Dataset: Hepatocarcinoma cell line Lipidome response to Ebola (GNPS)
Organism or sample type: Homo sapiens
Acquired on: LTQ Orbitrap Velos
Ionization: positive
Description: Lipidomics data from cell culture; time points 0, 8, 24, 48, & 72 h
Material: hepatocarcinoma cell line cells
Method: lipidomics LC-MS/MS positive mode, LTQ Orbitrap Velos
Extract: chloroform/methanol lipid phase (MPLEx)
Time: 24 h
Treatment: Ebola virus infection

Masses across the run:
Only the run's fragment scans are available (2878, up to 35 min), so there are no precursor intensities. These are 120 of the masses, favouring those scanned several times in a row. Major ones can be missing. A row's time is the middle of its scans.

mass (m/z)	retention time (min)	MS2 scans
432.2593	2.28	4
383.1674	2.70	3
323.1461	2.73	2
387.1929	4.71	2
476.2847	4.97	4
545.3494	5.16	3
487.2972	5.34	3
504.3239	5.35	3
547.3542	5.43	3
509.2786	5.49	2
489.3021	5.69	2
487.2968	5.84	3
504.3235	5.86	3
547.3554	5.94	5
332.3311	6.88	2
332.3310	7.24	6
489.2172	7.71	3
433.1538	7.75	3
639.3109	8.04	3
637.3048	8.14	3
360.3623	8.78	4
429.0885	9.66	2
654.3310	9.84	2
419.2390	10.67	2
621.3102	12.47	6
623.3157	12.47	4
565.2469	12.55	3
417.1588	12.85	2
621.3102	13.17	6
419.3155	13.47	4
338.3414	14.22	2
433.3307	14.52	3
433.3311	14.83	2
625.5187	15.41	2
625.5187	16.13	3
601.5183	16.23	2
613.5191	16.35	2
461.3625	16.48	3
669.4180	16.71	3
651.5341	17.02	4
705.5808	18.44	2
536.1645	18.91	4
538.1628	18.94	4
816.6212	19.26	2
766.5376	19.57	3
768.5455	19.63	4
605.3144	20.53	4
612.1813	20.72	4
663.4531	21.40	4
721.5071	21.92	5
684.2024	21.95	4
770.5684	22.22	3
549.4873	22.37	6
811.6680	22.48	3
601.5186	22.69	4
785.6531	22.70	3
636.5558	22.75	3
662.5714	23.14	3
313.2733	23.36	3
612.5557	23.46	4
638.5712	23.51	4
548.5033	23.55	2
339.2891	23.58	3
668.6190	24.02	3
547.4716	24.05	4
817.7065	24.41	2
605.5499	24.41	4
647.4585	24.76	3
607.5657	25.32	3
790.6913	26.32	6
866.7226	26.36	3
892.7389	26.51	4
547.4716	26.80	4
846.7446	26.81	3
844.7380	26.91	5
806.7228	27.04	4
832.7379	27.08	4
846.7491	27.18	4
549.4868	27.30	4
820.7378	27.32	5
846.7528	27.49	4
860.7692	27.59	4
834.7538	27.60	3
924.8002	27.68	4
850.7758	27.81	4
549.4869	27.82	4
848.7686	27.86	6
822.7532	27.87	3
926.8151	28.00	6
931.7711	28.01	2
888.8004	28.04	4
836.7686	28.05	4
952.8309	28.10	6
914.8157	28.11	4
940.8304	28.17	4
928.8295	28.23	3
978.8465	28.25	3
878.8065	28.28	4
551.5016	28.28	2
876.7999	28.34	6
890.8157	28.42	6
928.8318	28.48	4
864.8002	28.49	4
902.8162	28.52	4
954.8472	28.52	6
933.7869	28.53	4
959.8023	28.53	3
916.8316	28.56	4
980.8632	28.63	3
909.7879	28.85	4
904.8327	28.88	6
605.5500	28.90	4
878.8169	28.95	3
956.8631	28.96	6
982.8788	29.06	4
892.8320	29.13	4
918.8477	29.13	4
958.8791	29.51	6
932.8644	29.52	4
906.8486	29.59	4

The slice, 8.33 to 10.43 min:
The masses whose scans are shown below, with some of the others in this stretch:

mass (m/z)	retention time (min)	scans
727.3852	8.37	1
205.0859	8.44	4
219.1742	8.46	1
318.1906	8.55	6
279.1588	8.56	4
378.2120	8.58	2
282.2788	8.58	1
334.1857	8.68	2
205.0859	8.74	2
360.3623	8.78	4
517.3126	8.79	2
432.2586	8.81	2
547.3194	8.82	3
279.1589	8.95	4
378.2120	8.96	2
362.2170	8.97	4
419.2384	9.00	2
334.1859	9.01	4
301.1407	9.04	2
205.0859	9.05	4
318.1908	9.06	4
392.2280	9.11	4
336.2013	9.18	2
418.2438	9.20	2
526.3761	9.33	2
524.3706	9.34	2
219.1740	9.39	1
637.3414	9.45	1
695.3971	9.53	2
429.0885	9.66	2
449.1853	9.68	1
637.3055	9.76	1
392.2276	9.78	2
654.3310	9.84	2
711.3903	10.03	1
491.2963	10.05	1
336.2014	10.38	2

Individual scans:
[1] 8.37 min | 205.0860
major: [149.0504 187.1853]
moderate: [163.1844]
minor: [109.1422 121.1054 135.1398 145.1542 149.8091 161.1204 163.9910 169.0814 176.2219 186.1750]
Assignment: Best ion formula, uncertain: C12H13O3+. A better scan would help confirm this. Some main peaks are unassigned, so the spectrum may be mixed.

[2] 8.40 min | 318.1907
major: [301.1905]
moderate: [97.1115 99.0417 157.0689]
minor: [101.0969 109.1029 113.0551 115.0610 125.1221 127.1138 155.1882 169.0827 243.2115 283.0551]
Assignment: The ion is C15H28NO6+. A better scan would help confirm this. Some main peaks are unassigned, so the spectrum may be mixed.

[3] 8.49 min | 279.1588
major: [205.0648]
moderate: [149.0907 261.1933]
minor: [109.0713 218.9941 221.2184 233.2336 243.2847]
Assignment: The ion is C16H23O4+. A better scan would help confirm this. Some main peaks are unassigned, so the spectrum may be mixed.

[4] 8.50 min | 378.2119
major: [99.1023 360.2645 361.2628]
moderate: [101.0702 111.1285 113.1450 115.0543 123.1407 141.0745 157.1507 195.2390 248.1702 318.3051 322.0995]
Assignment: Small ions: 115.0543 C9H7+.

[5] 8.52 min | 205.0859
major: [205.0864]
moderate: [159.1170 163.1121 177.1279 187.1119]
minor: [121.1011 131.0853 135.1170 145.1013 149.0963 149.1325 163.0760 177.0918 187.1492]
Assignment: Best ion formula, uncertain: C12H13O3+. A better scan would help confirm this.

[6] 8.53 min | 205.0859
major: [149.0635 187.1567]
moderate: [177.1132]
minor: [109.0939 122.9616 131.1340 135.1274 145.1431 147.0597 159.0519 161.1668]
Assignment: Best ion formula, uncertain: C12H13O3+. A better scan would help confirm this. Some main peaks are unassigned, so the spectrum may be mixed.

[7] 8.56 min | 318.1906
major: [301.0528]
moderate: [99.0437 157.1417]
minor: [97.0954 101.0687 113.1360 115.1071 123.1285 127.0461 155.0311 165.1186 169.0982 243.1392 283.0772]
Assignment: The ion is C15H28NO6+. A better scan would help confirm this. Some main peaks are unassigned, so the spectrum may be mixed.

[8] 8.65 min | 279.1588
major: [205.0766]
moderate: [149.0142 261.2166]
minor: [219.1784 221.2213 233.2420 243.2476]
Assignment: The ion is C16H23O4+. A better scan would help confirm this. Some main peaks are unassigned, so the spectrum may be mixed.

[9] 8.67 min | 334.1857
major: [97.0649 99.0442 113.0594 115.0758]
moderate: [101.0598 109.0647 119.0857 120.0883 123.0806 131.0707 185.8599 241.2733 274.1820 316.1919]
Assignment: Best ion formula, uncertain: C15H28NO7+. The call may need more than this one scan.
Peaks:
- 97.0649 C6H9O+
- 99.0442 C5H7O2+
- 101.0598 C5H9O2+
- 109.0647 C7H9O+
- 113.0594 C6H9O2+
- 115.0758 C6H11O2+
- 119.0857 C9H11+
- 123.0806 C8H11O+
- 131.0707 C6H11O3+

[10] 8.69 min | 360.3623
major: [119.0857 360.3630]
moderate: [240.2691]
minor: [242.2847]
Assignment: Tentatively (4-ethylphenyl)methyl-dimethyl-tetradecylazanium, CCCCCCCCCCCCCC[N+](C)(C)Cc1ccc(CC)cc1 or a related isomer (C25H46N, [M]+).
Peaks:
- 119.0857 C9H11+
- 240.2691 C16H34N+
- 242.2847 C16H36N+
- 360.3630 C25H46N+ precursor

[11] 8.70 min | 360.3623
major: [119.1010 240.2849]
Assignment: Best ion formula, uncertain: C25H46N+. Some main peaks are unassigned, so the spectrum may be mixed.

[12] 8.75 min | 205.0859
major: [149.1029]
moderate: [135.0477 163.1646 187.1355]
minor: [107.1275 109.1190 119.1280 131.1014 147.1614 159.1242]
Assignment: Best ion formula, uncertain: C12H13O3+. A better scan would help confirm this. Some main peaks are unassigned, so the spectrum may be mixed.

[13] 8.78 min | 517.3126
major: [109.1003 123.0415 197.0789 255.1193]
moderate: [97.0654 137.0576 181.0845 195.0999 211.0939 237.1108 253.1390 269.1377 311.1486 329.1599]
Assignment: Small ions: 97.0654 C6H9O+.

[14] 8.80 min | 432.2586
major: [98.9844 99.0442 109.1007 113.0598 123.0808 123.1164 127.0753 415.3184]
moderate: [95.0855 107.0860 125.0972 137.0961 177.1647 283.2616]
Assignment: Best ion formula, uncertain: C21H38NO8+.
Peaks:
- 95.0855 C7H11+
- 99.0442 C5H7O2+
- 107.0860 C8H11+
- 109.1007 C8H13+
- 113.0598 C6H9O2+
- 123.0808 C8H11O+
- 123.1164 C9H15+
- 125.0972 C8H13O+
- 127.0753 C7H11O2+
- 137.0961 C9H13O+
- 177.1647 C13H21+

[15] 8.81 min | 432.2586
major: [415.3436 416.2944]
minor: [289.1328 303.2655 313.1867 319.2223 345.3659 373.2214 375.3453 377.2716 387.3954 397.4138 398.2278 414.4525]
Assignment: Best ion formula, uncertain: C21H38NO8+. A better scan would help confirm this. Some main peaks are unassigned, so the spectrum may be mixed.

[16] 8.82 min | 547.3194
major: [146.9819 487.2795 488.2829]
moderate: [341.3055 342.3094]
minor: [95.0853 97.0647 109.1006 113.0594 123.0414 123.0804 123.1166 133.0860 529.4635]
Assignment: Small ions: 133.0860 C6H13O3+, 123.1166 C9H15+, 123.0804 C8H11O+, 97.0647 C6H9O+, 95.0853 C7H11+.

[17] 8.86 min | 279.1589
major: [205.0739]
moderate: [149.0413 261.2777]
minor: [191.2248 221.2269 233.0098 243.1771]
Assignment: The ion is C16H23O4+. A better scan would help confirm this. Some main peaks are unassigned, so the spectrum may be mixed.

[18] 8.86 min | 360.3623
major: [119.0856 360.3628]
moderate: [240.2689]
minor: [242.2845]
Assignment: Tentatively (4-ethylphenyl)methyl-dimethyl-tetradecylazanium, CCCCCCCCCCCCCC[N+](C)(C)Cc1ccc(CC)cc1 or a related isomer (C25H46N, [M]+).
Peaks:
- 119.0856 C9H11+
- 240.2689 C16H34N+
- 242.2845 C16H36N+
- 360.3628 C25H46N+ precursor

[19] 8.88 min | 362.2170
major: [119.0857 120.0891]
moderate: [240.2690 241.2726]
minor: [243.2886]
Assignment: Best ion formula, uncertain: C17H32NO7+. The call may need more than this one scan.

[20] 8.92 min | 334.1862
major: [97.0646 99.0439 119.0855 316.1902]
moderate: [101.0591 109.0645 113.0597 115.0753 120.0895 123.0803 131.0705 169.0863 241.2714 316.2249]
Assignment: Best ion formula, uncertain: C15H28NO7+. The call may need more than this one scan.
Peaks:
- 97.0646 C6H9O+
- 99.0439 C5H7O2+
- 101.0591 C5H9O2+
- 109.0645 C7H9O+
- 113.0597 C6H9O2+
- 115.0753 C6H11O2+
- 119.0855 C9H11+
- 123.0803 C8H11O+
- 131.0705 C6H11O3+
- 169.0863 C9H13O3+

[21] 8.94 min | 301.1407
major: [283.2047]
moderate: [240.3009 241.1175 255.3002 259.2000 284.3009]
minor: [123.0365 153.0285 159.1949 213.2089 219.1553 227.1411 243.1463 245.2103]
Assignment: The ion is C16H22NaO4+. This ion alone may not settle the call. Some main peaks are unassigned, so the spectrum may be mixed.

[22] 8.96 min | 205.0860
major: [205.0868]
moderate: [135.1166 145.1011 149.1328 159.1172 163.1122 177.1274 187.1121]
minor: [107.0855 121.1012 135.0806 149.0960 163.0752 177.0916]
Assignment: Best ion formula, uncertain: C12H13O3+. A better scan would help confirm this.

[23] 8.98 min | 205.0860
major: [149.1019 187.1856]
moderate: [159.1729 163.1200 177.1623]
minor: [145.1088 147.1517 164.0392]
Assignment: Best ion formula, uncertain: C12H13O3+. A better scan would help confirm this. Some main peaks are unassigned, so the spectrum may be mixed.

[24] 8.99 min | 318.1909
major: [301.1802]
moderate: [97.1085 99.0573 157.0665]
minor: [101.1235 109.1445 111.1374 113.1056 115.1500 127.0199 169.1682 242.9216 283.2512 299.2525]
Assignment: The ion is C15H28NO6+. A better scan would help confirm this. Some main peaks are unassigned, so the spectrum may be mixed.

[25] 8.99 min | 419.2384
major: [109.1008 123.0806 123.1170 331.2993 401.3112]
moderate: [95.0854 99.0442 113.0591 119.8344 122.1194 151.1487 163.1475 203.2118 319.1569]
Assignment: Best ion formula, uncertain: C22H36NaO6+. A better scan would help confirm this.
Peaks:
- 95.0854 C7H11+
- 99.0442 C5H7O2+
- 109.1008 C8H13+
- 113.0591 C6H9O2+
- 123.0806 C8H11O+
- 123.1170 C9H15+
- 151.1487 C11H19+
- 163.1475 C12H19+

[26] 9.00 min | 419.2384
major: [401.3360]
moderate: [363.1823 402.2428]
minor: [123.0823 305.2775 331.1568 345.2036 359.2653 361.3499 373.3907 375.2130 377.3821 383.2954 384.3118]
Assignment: Best ion formula, uncertain: C22H36NaO6+. A better scan would help confirm this. Some main peaks are unassigned, so the spectrum may be mixed.

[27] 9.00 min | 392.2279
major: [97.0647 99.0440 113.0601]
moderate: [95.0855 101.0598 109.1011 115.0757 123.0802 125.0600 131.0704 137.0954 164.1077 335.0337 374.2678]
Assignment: Small ions: 164.1077 C10H14NO+, 131.0704 C6H11O3+, 125.0600 C7H9O2+, 115.0757 C6H11O2+, 113.0601 C6H9O2+, 109.1011 C8H13+, 101.0598 C5H9O2+, 99.0440 C5H7O2+, 97.0647 C6H9O+, 95.0855 C7H11+. Ranked ion formulas (unconfirmed): C18H34NO8+ 0.48.

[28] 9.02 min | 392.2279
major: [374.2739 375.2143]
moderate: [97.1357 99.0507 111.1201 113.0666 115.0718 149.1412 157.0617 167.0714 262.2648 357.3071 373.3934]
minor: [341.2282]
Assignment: No annotation.

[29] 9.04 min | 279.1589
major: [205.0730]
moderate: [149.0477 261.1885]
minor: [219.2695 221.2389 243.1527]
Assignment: The ion is C16H23O4+. A better scan would help confirm this. Some main peaks are unassigned, so the spectrum may be mixed.

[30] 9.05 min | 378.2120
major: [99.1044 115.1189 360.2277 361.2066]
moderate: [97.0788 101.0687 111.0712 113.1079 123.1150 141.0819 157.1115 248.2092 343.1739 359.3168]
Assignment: Small ions: 113.1079 C6H13N2+.

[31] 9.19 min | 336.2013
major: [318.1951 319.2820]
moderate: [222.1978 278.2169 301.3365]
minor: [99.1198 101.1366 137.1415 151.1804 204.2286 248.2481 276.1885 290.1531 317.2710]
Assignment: Best ion formula, uncertain: C15H30NO7+. This ion alone may not settle the call. Some main peaks are unassigned, so the spectrum may be mixed.

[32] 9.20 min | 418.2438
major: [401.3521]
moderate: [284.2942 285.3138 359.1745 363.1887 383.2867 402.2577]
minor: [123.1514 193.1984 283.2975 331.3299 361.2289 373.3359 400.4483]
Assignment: Best ion formula, uncertain: C20H36NO8+. A better scan would help confirm this. Some main peaks are unassigned, so the spectrum may be mixed.

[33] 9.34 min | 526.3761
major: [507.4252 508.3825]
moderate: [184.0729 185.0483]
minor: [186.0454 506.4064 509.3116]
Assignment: Best ion formula, uncertain: C26H55NO7P+. The selected precursor is its M+2 isotope peak.

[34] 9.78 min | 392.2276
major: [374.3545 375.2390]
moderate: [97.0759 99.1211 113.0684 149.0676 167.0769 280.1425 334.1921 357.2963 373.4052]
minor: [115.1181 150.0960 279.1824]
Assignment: Small ions: 97.0759 C5H9N2+.

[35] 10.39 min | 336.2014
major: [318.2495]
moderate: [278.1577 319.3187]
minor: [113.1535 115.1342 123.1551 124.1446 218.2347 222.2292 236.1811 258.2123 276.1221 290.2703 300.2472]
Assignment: Best ion formula, uncertain: C15H30NO7+. This ion alone may not settle the call. Some main peaks are unassigned, so the spectrum may be mixed.

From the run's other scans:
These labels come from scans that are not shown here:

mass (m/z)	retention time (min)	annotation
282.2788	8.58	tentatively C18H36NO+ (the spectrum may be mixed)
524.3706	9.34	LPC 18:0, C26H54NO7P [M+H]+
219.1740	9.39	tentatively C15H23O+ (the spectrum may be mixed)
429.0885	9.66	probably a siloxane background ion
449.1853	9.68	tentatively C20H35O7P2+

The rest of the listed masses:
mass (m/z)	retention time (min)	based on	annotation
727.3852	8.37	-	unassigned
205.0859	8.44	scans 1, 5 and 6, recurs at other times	tentatively C12H13O3+ (the spectrum may be mixed) (perhaps background, or a peak's tail)
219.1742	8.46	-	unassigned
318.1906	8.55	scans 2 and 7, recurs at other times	probably C15H28NO6+ (the spectrum may be mixed) (perhaps background, or a peak's tail)
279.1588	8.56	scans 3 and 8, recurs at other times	probably C16H23O4+ (the spectrum may be mixed) (perhaps background, or a peak's tail)
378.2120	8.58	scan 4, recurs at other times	unassigned (perhaps background, or a peak's tail)
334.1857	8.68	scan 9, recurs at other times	tentatively C15H28NO7+ (perhaps background, or a peak's tail)
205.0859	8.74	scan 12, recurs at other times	tentatively C12H13O3+ (the spectrum may be mixed) (perhaps background, or a peak's tail)
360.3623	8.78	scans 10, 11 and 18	tentatively (4-ethylphenyl)methyl-dimethyl-tetradecylazanium or an isomer, C25H46N [M]+, usually a lab contaminant
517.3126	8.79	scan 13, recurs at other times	unassigned (perhaps background, or a peak's tail)
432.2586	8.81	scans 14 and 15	tentatively C21H38NO8+
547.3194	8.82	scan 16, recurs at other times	unassigned (perhaps background, or a peak's tail)
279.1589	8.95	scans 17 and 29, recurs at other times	probably C16H23O4+ (the spectrum may be mixed) (perhaps background, or a peak's tail)
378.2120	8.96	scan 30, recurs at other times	unassigned (perhaps background, or a peak's tail)
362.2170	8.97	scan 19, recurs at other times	tentatively C17H32NO7+ (perhaps background, or a peak's tail)
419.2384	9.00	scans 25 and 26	tentatively C22H36NaO6+
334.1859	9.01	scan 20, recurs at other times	tentatively C15H28NO7+ (perhaps background, or a peak's tail)
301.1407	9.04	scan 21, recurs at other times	probably C16H22NaO4+ (the spectrum may be mixed) (perhaps background, or a peak's tail)
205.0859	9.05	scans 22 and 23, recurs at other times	tentatively C12H13O3+ (perhaps background, or a peak's tail)
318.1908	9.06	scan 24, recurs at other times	probably C15H28NO6+ (the spectrum may be mixed) (perhaps background, or a peak's tail)
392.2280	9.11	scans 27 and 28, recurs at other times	unassigned (perhaps background, or a peak's tail)
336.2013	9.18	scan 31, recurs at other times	tentatively C15H30NO7+ (the spectrum may be mixed) (perhaps background, or a peak's tail)
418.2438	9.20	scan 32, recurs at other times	tentatively C20H36NO8+ (the spectrum may be mixed) (perhaps background, or a peak's tail)
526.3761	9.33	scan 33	perhaps an isotope peak of C26H55NO7P+
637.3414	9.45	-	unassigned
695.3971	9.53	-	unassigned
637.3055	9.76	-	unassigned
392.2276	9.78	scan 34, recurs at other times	unassigned (perhaps background, or a peak's tail)
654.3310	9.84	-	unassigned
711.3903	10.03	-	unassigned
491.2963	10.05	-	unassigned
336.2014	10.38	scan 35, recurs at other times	tentatively C15H30NO7+ (the spectrum may be mixed) (perhaps background, or a peak's tail)